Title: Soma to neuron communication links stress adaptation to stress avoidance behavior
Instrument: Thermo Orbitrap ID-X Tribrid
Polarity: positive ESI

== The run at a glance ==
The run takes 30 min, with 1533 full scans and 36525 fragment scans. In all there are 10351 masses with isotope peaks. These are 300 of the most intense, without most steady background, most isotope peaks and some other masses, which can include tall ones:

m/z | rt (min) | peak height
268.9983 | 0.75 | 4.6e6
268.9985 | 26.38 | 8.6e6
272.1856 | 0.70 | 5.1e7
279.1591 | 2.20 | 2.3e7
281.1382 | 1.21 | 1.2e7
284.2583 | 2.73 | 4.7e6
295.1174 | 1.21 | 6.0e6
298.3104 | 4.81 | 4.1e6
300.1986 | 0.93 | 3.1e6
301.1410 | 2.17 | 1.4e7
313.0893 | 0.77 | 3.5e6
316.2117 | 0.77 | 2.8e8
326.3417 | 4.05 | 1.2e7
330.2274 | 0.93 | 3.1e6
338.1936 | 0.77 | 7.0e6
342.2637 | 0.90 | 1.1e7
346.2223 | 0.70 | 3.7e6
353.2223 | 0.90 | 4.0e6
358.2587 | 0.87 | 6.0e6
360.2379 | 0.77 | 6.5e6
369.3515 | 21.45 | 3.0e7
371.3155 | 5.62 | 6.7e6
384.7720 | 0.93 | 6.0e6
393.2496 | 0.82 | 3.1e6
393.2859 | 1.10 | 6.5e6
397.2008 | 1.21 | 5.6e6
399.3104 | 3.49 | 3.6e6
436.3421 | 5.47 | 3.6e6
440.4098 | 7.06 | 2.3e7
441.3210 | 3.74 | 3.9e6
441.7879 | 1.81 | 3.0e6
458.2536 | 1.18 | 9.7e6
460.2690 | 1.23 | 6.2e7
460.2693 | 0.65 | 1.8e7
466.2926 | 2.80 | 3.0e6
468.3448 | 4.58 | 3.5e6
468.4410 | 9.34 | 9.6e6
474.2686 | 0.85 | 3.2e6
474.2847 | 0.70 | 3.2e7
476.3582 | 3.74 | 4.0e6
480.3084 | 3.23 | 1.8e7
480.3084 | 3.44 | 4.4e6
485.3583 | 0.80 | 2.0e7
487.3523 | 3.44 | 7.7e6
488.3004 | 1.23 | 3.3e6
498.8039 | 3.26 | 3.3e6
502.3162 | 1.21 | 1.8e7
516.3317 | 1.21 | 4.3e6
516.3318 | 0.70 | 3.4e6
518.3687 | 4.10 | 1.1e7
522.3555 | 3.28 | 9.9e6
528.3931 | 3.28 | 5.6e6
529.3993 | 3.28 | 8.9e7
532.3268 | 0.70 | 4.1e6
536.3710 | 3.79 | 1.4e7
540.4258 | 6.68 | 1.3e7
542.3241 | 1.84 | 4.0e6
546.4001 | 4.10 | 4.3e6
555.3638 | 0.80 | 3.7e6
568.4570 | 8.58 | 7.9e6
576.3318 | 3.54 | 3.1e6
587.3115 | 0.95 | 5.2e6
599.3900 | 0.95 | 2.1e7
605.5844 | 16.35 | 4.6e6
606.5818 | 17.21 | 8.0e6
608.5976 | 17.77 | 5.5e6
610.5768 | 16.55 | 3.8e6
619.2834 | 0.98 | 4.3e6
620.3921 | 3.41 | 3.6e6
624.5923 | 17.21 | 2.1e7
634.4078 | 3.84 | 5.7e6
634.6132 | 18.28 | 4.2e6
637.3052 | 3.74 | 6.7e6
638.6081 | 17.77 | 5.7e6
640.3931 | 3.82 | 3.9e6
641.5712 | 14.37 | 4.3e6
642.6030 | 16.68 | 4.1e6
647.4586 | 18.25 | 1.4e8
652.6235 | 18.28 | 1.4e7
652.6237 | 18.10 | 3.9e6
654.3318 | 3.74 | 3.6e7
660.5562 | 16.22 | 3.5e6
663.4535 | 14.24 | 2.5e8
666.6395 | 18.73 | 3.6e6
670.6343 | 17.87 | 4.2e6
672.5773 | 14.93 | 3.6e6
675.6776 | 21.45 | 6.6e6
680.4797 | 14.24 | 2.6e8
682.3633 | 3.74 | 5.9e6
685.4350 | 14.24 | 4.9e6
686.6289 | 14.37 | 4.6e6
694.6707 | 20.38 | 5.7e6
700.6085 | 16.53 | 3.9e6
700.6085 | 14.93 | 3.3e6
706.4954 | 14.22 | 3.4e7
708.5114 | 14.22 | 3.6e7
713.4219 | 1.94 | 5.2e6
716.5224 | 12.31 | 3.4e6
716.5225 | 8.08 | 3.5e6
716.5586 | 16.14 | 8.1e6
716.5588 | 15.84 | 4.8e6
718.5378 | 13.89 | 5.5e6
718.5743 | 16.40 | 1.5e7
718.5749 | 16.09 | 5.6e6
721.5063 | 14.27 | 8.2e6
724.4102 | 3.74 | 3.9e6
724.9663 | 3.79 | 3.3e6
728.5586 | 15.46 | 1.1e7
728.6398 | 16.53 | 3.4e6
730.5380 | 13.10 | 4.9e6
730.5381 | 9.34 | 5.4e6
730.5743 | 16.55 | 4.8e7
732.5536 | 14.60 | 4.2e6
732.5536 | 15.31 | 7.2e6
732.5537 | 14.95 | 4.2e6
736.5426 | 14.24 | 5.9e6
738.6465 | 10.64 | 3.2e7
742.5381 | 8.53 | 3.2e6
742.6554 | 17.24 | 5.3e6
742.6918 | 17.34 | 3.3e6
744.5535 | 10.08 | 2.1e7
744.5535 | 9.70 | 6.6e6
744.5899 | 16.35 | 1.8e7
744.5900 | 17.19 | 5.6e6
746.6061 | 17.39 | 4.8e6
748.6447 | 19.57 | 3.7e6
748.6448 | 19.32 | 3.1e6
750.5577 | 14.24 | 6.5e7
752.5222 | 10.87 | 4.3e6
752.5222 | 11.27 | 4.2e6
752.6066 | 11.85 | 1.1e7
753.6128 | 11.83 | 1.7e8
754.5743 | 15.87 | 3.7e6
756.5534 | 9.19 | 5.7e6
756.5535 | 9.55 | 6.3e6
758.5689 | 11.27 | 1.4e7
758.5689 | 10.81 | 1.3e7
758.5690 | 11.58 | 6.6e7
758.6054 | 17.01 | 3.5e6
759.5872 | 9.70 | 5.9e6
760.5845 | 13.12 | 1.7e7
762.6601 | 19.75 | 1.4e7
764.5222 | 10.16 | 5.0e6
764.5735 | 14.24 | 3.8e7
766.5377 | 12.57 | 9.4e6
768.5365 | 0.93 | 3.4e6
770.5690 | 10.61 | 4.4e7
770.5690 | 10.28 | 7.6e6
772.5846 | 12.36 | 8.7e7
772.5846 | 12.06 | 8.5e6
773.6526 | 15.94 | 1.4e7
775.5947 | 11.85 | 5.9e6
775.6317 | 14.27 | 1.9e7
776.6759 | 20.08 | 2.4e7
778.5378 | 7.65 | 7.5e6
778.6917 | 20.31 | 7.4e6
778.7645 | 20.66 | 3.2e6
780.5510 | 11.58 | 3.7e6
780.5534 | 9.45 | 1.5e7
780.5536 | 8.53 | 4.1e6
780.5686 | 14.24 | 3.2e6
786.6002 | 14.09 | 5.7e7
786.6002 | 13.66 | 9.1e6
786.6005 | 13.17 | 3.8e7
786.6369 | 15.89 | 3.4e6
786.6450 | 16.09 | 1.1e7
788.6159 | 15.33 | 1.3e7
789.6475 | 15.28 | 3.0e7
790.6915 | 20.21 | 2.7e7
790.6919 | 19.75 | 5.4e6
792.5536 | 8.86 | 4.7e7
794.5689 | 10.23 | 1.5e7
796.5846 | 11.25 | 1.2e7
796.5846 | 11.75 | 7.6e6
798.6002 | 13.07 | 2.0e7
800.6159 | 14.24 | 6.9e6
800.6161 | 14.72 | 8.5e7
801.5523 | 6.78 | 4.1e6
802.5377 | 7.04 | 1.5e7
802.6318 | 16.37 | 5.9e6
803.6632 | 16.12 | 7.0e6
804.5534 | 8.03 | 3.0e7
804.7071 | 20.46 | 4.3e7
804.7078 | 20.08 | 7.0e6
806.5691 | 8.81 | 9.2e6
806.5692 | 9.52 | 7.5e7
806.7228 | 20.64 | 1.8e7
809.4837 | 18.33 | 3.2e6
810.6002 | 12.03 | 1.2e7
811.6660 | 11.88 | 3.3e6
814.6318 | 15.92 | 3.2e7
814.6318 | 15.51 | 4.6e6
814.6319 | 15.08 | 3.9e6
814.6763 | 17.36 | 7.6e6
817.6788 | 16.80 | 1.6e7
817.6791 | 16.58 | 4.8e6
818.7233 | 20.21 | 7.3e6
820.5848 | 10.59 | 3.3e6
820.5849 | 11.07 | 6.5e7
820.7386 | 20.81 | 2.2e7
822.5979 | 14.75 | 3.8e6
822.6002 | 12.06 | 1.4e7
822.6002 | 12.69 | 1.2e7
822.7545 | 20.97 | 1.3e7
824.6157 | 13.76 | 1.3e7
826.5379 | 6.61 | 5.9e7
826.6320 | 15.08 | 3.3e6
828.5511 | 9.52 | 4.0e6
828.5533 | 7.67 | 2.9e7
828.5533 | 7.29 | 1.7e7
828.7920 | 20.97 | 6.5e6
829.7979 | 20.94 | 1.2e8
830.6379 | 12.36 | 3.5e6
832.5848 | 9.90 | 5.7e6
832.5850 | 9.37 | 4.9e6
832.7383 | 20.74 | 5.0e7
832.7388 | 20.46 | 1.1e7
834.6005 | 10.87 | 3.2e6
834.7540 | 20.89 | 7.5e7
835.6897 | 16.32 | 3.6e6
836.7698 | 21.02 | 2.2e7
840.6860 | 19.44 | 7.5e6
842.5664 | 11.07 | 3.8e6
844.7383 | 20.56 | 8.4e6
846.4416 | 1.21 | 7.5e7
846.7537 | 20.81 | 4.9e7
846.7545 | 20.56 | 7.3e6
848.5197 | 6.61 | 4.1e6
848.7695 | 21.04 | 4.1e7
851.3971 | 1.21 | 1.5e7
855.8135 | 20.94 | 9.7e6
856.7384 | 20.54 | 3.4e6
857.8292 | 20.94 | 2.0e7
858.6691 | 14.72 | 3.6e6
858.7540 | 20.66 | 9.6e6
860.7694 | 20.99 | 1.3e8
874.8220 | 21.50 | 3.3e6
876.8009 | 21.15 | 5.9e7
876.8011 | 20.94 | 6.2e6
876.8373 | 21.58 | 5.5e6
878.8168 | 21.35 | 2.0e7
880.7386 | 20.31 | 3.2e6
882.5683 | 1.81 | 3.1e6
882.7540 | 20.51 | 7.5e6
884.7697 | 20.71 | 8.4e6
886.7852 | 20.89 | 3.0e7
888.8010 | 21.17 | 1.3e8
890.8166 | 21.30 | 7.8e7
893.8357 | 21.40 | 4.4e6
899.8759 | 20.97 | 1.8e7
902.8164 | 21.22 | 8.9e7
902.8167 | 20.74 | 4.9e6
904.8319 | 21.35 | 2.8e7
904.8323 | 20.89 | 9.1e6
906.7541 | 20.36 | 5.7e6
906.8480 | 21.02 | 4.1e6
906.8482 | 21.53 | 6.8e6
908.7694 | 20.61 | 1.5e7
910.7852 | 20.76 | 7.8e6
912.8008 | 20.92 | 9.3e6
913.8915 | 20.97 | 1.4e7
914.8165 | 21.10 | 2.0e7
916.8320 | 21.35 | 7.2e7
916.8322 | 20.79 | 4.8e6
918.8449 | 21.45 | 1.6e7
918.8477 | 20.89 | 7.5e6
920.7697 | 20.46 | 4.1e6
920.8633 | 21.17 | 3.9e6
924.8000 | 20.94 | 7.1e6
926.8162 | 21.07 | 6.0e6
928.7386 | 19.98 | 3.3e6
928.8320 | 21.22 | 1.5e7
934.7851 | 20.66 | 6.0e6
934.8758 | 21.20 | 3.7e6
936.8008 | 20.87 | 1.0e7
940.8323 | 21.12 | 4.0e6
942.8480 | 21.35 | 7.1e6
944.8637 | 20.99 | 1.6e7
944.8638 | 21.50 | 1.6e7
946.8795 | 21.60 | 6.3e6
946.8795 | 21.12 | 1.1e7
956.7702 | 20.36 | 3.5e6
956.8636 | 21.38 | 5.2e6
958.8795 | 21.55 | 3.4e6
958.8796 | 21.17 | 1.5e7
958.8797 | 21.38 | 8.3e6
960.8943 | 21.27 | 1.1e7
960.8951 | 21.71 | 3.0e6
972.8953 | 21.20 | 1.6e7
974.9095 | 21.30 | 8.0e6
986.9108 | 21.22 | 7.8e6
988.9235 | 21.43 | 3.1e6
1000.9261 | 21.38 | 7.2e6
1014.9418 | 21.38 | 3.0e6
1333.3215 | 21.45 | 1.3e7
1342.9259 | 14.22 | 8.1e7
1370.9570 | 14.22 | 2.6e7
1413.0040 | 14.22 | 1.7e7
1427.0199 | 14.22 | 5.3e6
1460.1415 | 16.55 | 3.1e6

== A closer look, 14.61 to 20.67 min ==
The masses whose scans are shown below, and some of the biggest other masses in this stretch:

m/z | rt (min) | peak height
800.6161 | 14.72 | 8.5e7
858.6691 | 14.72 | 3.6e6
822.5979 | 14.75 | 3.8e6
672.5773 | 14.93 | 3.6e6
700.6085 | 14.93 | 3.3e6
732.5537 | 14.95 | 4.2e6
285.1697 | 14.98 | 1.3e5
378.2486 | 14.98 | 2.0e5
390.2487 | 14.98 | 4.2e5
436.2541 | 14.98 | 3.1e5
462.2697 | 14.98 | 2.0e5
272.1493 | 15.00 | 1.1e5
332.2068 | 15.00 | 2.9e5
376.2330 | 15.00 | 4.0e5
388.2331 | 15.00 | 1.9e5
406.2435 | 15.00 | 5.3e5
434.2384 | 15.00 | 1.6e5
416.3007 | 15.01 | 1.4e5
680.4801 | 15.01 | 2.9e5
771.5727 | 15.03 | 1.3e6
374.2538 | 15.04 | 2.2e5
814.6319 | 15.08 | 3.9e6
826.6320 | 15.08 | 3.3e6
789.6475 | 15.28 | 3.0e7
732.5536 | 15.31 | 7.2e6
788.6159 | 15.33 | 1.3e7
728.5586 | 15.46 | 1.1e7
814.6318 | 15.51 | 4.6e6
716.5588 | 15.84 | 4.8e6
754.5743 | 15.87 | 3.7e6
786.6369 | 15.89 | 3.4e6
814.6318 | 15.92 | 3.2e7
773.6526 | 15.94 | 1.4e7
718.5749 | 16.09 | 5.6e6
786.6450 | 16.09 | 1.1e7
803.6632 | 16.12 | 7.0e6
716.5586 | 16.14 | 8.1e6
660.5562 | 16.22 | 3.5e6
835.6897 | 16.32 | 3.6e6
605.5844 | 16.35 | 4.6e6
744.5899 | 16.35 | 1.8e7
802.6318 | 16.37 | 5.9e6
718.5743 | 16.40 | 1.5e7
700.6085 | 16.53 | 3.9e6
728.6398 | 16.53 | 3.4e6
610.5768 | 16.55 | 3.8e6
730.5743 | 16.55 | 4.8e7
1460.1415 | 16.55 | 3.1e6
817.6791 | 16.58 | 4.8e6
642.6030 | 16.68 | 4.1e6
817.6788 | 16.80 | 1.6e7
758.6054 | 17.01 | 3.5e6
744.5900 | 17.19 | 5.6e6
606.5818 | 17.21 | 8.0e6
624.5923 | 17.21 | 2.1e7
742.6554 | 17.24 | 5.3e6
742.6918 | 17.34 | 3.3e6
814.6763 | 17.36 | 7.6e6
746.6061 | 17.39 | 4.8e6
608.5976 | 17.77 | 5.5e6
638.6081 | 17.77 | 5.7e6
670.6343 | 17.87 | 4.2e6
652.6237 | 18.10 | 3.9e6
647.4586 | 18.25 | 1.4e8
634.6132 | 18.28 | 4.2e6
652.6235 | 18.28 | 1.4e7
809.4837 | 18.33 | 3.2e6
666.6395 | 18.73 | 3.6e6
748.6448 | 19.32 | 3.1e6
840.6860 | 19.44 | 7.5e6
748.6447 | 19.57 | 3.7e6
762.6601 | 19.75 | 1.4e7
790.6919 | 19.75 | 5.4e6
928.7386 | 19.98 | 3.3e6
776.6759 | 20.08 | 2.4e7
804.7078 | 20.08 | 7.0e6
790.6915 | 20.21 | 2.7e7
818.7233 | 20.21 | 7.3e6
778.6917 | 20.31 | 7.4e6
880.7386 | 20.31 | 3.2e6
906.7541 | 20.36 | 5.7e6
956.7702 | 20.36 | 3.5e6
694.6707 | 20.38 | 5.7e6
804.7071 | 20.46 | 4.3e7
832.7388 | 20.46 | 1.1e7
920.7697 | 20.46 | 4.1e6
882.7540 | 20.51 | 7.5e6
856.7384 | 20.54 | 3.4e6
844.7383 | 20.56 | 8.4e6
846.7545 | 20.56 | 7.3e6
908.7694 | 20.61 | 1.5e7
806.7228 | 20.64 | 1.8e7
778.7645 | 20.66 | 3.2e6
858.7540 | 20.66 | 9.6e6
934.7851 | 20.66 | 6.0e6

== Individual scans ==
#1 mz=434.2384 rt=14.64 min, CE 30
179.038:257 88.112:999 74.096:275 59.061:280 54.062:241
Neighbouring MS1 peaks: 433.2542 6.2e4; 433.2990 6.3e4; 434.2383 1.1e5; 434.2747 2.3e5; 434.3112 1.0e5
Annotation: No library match. No formula scored well. By mass alone: 88.112 C5H14N+, 74.096 C4H12N+, 59.061 C2H7N2+. The spectrum may be mixed.

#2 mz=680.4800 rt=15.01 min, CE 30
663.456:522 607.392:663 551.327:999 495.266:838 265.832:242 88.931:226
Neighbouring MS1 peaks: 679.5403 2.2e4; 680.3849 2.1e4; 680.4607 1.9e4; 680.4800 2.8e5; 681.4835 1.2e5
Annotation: [M+NH4]+ of C42H63O4P, probably Tris(2,4-di-tert-butylphenyl)phosphate, CC(C)(C)c1ccc(OP(=O)(Oc2ccc(C(C)(C)C)cc2C(C)(C)C)Oc2ccc(C(C)(C)C)cc2C(C)(C)C)c(C(C)(C)C)c1. Confidence 0.70. Likely class: Organic phosphoric acids and derivatives.
Chance of each structure for C42H63O4P [M+NH4]+: Tris(2,4-di-tert-butylphenyl)phosphate, CC(C)(C)c1ccc(OP(=O)(Oc2ccc(C(C)(C)C)cc2C(C)(C)C)Oc2ccc(C(C)(C)C)cc2C(C)(C)C)c(C(C)(C)C)c1, p=0.70; tris(3,5-ditert-butylphenyl) phosphate, CC(C)(C)c1cc(OP(=O)(Oc2cc(C(C)(C)C)cc(C(C)(C)C)c2)Oc2cc(C(C)(C)C)cc(C(C)(C)C)c2)cc(C(C)(C)C)c1, p=0.04; none of these, p=0.26
Peak formulas, by exact mass: 495.266: C30H40O4P+; 551.327: C34H48O4P+

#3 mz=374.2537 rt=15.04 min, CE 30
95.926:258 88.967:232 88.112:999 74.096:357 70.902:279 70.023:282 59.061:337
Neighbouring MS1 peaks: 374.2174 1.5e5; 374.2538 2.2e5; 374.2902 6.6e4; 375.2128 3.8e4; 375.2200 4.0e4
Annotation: Best ion formula, uncertain: C19H36NO6+. This scan alone may not settle the call. Some main peaks are unassigned, so the spectrum may be mixed. The spectrum may be mixed.

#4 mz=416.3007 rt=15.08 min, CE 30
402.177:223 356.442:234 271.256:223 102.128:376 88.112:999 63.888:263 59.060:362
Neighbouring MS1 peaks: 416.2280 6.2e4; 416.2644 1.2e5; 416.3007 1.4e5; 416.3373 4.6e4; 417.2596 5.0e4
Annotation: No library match. No formula scored well. By mass alone: 102.128 C6H16N+, 88.112 C5H14N+, 59.060 C2H7N2+. The spectrum may be mixed.

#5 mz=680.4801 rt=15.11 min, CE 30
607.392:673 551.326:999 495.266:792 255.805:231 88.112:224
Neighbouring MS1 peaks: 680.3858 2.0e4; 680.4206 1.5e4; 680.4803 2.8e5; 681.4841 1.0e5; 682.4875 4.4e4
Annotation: Best ion formula, uncertain: C42H67NO4P+. Confidence 0.54.
Peak formulas, by exact mass: 495.266: C30H40O4P+; 551.326: C34H48O4P+; 607.392: C38H56O4P+ loss of C4H11N

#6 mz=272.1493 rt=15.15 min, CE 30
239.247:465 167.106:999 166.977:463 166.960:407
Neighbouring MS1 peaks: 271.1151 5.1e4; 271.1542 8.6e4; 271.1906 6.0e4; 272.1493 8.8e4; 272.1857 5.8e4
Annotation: Best ion formula, uncertain: C13H22NO5+. This ion alone may not settle the call. Some main peaks are unassigned, so the spectrum may be mixed.

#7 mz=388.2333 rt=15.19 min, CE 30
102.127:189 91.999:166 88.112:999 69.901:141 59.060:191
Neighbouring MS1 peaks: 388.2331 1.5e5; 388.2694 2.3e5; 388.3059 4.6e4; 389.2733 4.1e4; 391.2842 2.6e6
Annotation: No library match. No formula scored well. By mass alone: 88.112 C5H14N+, 59.060 C2H7N2+. The spectrum may be mixed.

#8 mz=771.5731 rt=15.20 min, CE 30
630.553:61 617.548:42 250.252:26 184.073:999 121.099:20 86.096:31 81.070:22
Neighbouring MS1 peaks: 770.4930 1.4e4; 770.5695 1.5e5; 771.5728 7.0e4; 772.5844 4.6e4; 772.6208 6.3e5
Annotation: Ion formula C43H81NO8P+; adduct and structure open. Confidence 0.98. Likely class: Glycerophospholipids. The selected precursor is its M+1 isotope peak.

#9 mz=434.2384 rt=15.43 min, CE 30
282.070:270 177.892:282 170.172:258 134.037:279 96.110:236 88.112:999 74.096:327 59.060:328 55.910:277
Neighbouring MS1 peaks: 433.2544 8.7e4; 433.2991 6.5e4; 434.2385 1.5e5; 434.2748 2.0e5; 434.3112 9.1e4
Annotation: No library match. No formula scored well. By mass alone: 88.112 C5H14N+, 74.096 C4H12N+, 59.060 C2H7N2+. The spectrum may be mixed.

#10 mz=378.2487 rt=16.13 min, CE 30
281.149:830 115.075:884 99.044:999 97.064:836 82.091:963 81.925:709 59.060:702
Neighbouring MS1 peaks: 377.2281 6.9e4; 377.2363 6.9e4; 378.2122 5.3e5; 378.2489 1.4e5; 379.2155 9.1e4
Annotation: Best ion formula, uncertain: C18H36NO7+. This scan alone may not settle the call. The spectrum may be mixed.

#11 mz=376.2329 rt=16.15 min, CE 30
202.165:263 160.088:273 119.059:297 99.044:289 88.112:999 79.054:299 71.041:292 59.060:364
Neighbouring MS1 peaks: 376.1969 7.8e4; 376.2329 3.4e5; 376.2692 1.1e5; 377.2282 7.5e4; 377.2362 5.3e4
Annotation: Best ion formula, uncertain: C18H34NO7+. This scan alone may not settle the call. Confidence 0.87.
Peak formulas, by exact mass: 79.054: C6H7+; 88.112: C5H14N+; 99.044: C5H7O2+; 160.088: C11H12O+•

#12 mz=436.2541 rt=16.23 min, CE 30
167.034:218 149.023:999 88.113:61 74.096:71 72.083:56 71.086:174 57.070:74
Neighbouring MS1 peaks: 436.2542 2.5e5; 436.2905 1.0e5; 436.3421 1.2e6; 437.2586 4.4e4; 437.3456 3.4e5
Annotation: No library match. No formula scored well. By mass alone: 74.096 C4H12N+, 71.086 C5H11+, 57.070 C4H9+. The spectrum may be mixed.

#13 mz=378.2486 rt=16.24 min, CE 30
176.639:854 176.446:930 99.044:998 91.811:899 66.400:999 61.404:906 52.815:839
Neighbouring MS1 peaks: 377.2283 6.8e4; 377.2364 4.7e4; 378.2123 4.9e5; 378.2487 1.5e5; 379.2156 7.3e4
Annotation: Ion formula C18H36NO7+; adduct and structure open. This scan alone may not settle the call. Some main peaks are unassigned, so the spectrum may be mixed. The spectrum may be mixed.

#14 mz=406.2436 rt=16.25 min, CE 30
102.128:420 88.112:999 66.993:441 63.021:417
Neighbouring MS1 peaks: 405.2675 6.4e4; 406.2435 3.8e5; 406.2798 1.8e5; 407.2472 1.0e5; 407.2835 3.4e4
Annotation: Best ion formula, uncertain: C19H36NO8+. This scan alone may not settle the call. Confidence 0.75.

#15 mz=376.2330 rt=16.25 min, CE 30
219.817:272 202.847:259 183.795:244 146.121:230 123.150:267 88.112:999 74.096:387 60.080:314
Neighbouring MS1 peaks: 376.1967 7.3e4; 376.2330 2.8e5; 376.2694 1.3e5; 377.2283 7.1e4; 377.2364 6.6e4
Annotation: Best ion formula, uncertain: C18H34NO7+. This scan alone may not settle the call. Confidence 0.87.
Peak formulas, by exact mass: 60.080: C3H10N+; 74.096: C4H12N+; 88.112: C5H14N+

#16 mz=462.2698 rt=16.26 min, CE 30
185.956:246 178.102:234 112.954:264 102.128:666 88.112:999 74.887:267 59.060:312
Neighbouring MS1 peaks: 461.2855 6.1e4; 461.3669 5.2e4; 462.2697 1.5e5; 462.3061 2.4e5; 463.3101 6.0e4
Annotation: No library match. No formula scored well. By mass alone: 102.128 C6H16N+, 88.112 C5H14N+, 59.060 C2H7N2+. The spectrum may be mixed.

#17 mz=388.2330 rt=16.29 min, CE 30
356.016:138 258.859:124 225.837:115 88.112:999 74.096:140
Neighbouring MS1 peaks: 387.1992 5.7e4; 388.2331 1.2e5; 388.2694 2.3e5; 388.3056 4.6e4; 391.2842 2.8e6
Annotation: Best ion formula, uncertain: C19H34NO7+. This ion alone may not settle the call. Confidence 0.69. The spectrum may be mixed.
Peak formulas, by exact mass: 74.096: C4H12N+; 88.112: C5H14N+

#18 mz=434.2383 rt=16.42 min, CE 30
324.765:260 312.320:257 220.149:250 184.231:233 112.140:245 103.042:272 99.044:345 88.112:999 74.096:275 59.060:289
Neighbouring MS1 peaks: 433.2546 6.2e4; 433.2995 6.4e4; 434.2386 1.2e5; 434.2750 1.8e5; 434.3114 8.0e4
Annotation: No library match. No formula scored well. By mass alone: 99.044 C5H7O2+, 88.112 C5H14N+, 74.096 C4H12N+, 59.060 C2H7N2+. The spectrum may be mixed.

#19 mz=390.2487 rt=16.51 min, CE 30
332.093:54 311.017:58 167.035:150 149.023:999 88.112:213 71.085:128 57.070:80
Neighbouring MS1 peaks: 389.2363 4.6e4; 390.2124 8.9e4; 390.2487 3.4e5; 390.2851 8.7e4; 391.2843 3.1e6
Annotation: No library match. No formula scored well. By mass alone: 88.112 C5H14N+, 71.085 C5H11+, 57.070 C4H9+.

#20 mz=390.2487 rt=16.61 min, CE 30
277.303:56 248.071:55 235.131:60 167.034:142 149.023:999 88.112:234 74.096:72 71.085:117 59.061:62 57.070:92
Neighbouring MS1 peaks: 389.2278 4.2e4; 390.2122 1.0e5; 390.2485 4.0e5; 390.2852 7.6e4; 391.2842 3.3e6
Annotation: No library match. No formula scored well. By mass alone: 88.112 C5H14N+, 74.096 C4H12N+, 71.085 C5H11+, 59.061 C2H7N2+, 57.070 C4H9+.

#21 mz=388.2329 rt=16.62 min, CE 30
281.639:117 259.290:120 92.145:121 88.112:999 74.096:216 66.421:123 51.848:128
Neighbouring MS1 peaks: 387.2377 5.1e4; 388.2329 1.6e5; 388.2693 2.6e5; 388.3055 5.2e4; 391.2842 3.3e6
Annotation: Best ion formula, uncertain: C19H34NO7+. This ion alone may not settle the call. Confidence 0.72. The spectrum may be mixed.
Peak formulas, by exact mass: 74.096: C4H12N+; 88.112: C5H14N+

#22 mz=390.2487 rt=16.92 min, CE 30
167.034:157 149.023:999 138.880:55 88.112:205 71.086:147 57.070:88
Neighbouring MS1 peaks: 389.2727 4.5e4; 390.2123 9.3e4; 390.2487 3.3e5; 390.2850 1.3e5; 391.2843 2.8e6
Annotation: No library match. No formula scored well. By mass alone: 88.112 C5H14N+, 71.086 C5H11+, 57.070 C4H9+.

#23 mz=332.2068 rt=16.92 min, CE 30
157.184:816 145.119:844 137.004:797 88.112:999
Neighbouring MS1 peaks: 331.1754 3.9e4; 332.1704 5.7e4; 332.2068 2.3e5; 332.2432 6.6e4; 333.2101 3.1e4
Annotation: Best ion formula, uncertain: C16H30NO6+. This scan alone may not settle the call. Some main peaks are unassigned, so the spectrum may be mixed.

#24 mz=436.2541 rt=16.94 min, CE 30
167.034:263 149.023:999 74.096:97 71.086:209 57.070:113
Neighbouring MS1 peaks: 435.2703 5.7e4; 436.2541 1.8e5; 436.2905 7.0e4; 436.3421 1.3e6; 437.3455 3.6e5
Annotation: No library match. No formula scored well. By mass alone: 74.096 C4H12N+, 71.086 C5H11+, 57.070 C4H9+. The spectrum may be mixed.

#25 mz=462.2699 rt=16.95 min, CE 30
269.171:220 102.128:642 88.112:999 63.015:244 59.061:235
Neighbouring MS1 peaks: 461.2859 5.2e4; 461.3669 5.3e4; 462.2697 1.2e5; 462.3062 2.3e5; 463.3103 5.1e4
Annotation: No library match. No formula scored well. By mass alone: 102.128 C6H16N+, 88.112 C5H14N+, 59.061 C2H7N2+. The spectrum may be mixed.

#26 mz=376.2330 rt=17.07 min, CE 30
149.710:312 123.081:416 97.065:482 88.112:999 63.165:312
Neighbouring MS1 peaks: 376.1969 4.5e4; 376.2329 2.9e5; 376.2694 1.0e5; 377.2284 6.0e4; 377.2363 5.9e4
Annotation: Best ion formula, uncertain: C18H34NO7+. Confidence 0.87.
Peak formulas, by exact mass: 88.112: C5H14N+; 97.065: C6H9O+; 123.081: C8H11O+

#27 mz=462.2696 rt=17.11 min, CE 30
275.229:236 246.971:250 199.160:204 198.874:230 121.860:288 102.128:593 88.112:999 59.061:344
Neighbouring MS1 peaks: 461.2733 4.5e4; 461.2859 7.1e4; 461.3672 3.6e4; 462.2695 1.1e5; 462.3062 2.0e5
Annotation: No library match. No formula scored well. By mass alone: 102.128 C6H16N+, 88.112 C5H14N+, 59.061 C2H7N2+. The spectrum may be mixed.

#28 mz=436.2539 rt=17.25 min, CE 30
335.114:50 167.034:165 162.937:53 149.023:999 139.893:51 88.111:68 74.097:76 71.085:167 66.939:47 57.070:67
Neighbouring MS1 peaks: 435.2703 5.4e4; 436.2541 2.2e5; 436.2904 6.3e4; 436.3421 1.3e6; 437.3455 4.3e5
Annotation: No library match. No formula scored well. By mass alone: 74.097 C4H12N+, 71.085 C5H11+, 57.070 C4H9+. The spectrum may be mixed.

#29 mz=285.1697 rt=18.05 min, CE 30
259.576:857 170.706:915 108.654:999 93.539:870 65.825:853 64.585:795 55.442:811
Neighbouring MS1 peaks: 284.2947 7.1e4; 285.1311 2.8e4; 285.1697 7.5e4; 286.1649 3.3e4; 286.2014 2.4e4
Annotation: Best ion formula, uncertain: C15H25O5+. This ion alone may not settle the call. Some main peaks are unassigned, so the spectrum may be mixed.

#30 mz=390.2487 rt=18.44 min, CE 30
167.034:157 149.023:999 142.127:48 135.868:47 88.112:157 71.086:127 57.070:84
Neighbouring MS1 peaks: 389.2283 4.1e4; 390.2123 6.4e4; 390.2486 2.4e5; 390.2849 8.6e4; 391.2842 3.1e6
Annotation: Best ion formula, uncertain: C19H36NO7+. This ion alone may not settle the call. Confidence 0.80.
Peak formulas, by exact mass: 57.070: C4H9+; 71.086: C5H11+; 88.112: C5H14N+; 149.023: C8H5O3+; 167.034: C8H7O4+

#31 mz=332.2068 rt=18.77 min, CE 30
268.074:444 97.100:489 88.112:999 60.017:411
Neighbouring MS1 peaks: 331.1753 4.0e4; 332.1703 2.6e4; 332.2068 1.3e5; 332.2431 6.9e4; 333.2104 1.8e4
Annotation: Ion formula C16H30NO6+; adduct and structure open. This ion alone may not settle the call. Confidence 0.92.
Peak formulas, by exact mass: 88.112: C5H14N+; 97.100: C7H13+

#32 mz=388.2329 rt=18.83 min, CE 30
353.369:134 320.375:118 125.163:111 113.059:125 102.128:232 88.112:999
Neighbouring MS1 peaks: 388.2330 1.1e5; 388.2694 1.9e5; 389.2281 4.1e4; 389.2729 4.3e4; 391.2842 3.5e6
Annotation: Best ion formula, uncertain: C19H34NO7+. This scan alone may not settle the call. Confidence 0.84. The spectrum may be mixed.
Peak formulas, by exact mass: 88.112: C5H14N+; 102.128: C6H16N+; 113.059: C6H9O2+

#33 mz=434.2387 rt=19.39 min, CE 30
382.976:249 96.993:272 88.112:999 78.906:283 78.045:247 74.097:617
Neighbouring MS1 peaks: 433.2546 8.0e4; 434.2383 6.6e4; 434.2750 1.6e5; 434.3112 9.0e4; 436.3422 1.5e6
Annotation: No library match. Candidate ion formulas, none certain: C20H36NO9+, score 0.26. By mass alone: 88.112 C5H14N+, 74.097 C4H12N+. The spectrum may be mixed.

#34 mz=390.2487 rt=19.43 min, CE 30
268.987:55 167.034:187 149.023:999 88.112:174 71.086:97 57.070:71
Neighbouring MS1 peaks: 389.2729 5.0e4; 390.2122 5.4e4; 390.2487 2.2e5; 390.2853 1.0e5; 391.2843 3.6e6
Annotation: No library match. No formula scored well. By mass alone: 88.112 C5H14N+, 71.086 C5H11+, 57.070 C4H9+.

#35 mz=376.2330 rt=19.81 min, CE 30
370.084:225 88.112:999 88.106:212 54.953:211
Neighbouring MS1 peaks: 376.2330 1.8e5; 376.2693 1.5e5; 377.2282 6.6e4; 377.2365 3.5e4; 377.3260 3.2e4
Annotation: Best ion formula, uncertain: C18H34NO7+. This scan alone may not settle the call. Confidence 0.78. The spectrum may be mixed.
Peak formulas, by exact mass: 88.112: C5H14N+

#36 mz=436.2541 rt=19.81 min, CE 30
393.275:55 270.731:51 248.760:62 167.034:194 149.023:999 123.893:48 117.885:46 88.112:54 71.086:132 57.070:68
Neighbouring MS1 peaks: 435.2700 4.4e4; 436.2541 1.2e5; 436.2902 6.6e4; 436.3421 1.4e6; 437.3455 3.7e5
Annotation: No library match. No formula scored well. By mass alone: 88.112 C5H14N+, 71.086 C5H11+, 57.070 C4H9+. The spectrum may be mixed.

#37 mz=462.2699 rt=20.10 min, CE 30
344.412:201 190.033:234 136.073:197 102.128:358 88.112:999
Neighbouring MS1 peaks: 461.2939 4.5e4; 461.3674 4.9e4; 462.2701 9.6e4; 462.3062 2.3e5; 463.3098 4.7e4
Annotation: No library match. No formula scored well. By mass alone: 102.128 C6H16N+, 88.112 C5H14N+. The spectrum may be mixed.

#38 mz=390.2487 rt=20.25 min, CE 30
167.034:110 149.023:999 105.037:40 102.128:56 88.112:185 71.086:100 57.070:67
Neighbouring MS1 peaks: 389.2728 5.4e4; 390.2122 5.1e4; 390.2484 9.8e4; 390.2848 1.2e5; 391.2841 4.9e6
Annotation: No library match. No formula scored well. By mass alone: 88.112 C5H14N+, 71.086 C5H11+, 57.070 C4H9+. The spectrum may be mixed.

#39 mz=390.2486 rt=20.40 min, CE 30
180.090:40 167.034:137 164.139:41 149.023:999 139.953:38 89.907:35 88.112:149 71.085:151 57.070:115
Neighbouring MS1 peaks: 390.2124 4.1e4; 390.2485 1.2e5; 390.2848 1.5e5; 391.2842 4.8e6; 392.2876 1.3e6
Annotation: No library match. No formula scored well. By mass alone: 88.112 C5H14N+, 71.085 C5H11+, 57.070 C4H9+. The spectrum may be mixed.

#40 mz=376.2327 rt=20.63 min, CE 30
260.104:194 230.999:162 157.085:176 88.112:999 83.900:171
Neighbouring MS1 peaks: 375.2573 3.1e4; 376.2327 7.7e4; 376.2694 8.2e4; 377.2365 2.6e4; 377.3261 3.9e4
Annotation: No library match. Candidate ion formulas, none certain: C18H34NO7+, score 0.34. By mass alone: 88.112 C5H14N+. The spectrum may be mixed.

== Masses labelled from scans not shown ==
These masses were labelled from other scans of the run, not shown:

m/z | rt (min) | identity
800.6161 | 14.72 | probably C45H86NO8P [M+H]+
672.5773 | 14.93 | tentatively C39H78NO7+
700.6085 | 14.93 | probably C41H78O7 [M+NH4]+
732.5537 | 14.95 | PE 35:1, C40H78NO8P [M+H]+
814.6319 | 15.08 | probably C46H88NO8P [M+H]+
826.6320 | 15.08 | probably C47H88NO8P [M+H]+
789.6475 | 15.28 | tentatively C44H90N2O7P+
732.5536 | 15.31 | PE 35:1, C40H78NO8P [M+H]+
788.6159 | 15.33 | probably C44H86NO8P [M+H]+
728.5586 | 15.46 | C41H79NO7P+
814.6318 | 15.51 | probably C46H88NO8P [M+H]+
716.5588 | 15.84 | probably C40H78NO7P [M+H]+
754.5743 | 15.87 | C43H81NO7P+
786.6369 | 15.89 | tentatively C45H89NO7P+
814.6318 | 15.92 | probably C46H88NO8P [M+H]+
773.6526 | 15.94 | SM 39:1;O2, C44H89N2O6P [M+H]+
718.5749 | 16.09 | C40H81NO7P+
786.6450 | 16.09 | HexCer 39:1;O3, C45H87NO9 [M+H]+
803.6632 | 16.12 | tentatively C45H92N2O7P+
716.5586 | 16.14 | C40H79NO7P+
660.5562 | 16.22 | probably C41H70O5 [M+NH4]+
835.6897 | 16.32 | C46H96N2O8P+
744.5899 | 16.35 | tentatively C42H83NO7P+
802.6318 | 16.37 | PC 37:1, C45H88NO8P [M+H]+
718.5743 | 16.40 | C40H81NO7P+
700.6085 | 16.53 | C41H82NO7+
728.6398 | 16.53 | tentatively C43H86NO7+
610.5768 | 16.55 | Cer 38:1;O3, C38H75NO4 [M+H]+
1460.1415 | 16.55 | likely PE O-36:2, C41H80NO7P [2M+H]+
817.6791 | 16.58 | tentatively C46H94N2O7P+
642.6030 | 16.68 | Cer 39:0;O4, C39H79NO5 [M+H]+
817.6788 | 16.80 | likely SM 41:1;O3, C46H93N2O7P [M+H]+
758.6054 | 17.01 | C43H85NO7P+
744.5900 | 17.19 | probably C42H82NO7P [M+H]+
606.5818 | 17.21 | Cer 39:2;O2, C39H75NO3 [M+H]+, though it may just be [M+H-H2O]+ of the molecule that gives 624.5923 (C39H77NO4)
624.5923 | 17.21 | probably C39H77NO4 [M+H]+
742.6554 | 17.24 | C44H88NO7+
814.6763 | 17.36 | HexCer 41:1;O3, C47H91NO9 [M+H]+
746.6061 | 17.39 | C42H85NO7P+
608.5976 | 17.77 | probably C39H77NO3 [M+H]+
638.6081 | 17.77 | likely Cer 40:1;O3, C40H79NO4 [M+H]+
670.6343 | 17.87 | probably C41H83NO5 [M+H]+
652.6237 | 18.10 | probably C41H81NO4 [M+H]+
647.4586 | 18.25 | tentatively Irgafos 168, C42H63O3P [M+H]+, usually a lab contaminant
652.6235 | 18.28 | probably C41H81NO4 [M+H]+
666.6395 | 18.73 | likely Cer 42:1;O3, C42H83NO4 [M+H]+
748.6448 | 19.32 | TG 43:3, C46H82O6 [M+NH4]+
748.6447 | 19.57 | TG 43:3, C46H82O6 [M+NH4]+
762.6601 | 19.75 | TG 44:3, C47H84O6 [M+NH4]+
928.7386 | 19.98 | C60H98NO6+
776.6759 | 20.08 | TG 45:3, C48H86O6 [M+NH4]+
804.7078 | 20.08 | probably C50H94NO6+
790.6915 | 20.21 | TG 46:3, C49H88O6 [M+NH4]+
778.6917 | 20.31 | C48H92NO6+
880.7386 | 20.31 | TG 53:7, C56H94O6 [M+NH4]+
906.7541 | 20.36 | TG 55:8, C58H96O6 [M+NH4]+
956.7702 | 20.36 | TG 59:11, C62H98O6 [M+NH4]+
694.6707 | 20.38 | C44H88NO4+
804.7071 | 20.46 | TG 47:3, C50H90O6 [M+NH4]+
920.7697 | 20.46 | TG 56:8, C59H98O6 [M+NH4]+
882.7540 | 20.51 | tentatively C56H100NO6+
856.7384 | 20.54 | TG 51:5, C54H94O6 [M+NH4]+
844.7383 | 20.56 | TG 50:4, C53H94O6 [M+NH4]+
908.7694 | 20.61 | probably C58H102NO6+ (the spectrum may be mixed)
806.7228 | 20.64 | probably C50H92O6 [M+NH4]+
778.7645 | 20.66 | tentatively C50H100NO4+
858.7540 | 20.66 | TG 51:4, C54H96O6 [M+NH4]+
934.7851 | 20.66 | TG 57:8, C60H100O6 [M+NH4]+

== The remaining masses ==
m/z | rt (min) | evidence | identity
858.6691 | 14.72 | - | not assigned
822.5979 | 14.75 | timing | probably [M+Na]+ of the molecule that gives 800.6161 (C45H86NO8P)
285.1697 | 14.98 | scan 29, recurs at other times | tentatively C15H25O5+ (the spectrum may be mixed) (perhaps background, or a peak's tail)
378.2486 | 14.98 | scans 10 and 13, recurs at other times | tentatively C18H36NO7+ (the spectrum may be mixed) (perhaps background, or a peak's tail)
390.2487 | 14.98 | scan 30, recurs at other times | tentatively C19H36NO7+ (perhaps background, or a peak's tail)
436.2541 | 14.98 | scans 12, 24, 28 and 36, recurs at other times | not assigned (perhaps background, or a peak's tail)
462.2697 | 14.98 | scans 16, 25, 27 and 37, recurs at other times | not assigned (perhaps background, or a peak's tail)
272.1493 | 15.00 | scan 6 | tentatively C13H22NO5+ (the spectrum may be mixed)
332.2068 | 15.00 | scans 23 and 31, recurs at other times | tentatively C16H30NO6+ (the spectrum may be mixed) (perhaps background, or a peak's tail)
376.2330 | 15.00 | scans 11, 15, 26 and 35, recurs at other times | tentatively C18H34NO7+ (perhaps background, or a peak's tail)
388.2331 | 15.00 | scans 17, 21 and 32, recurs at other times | tentatively C19H34NO7+ (the spectrum may be mixed) (perhaps background, or a peak's tail)
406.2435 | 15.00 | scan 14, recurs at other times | tentatively C19H36NO8+ (perhaps background, or a peak's tail)
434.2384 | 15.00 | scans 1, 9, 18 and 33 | not assigned
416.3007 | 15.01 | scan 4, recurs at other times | not assigned (perhaps background, or a peak's tail)
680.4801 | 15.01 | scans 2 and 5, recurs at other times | likely Tris(2,4-di-tert-butylphenyl)phosphate, C42H63O4P [M+NH4]+, usually a lab contaminant (perhaps background, or a peak's tail)
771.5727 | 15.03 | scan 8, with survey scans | probably an isotope peak of 770.5693
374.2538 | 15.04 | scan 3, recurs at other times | tentatively C19H36NO6+ (the spectrum may be mixed) (perhaps background, or a peak's tail)
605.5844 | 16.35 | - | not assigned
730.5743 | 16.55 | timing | probably [M+H]+ of the molecule that gives 1460.1415 (likely PE O-36:2)
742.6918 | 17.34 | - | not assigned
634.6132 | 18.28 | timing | probably [M+H-H2O]+ of the molecule that gives 652.6235 (C41H81NO4)
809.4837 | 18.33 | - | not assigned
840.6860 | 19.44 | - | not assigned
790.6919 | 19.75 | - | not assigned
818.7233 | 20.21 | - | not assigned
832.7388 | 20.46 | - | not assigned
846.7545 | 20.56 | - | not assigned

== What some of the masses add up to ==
- At 14.72 min, 2 masses probably come from one molecule, C45H86NO8P: 800.6161 [M+H]+ and 822.5979 [M+Na]+.
- At 16.55 min, 2 masses probably come from one molecule, likely PE O-36:2 (C41H80NO7P): 1460.1415 [2M+H]+ and 730.5743 [M+H]+.
- At 18.28 min, 2 masses probably come from one molecule, C41H81NO4: 652.6235 [M+H]+ and 634.6132 [M+H-H2O]+.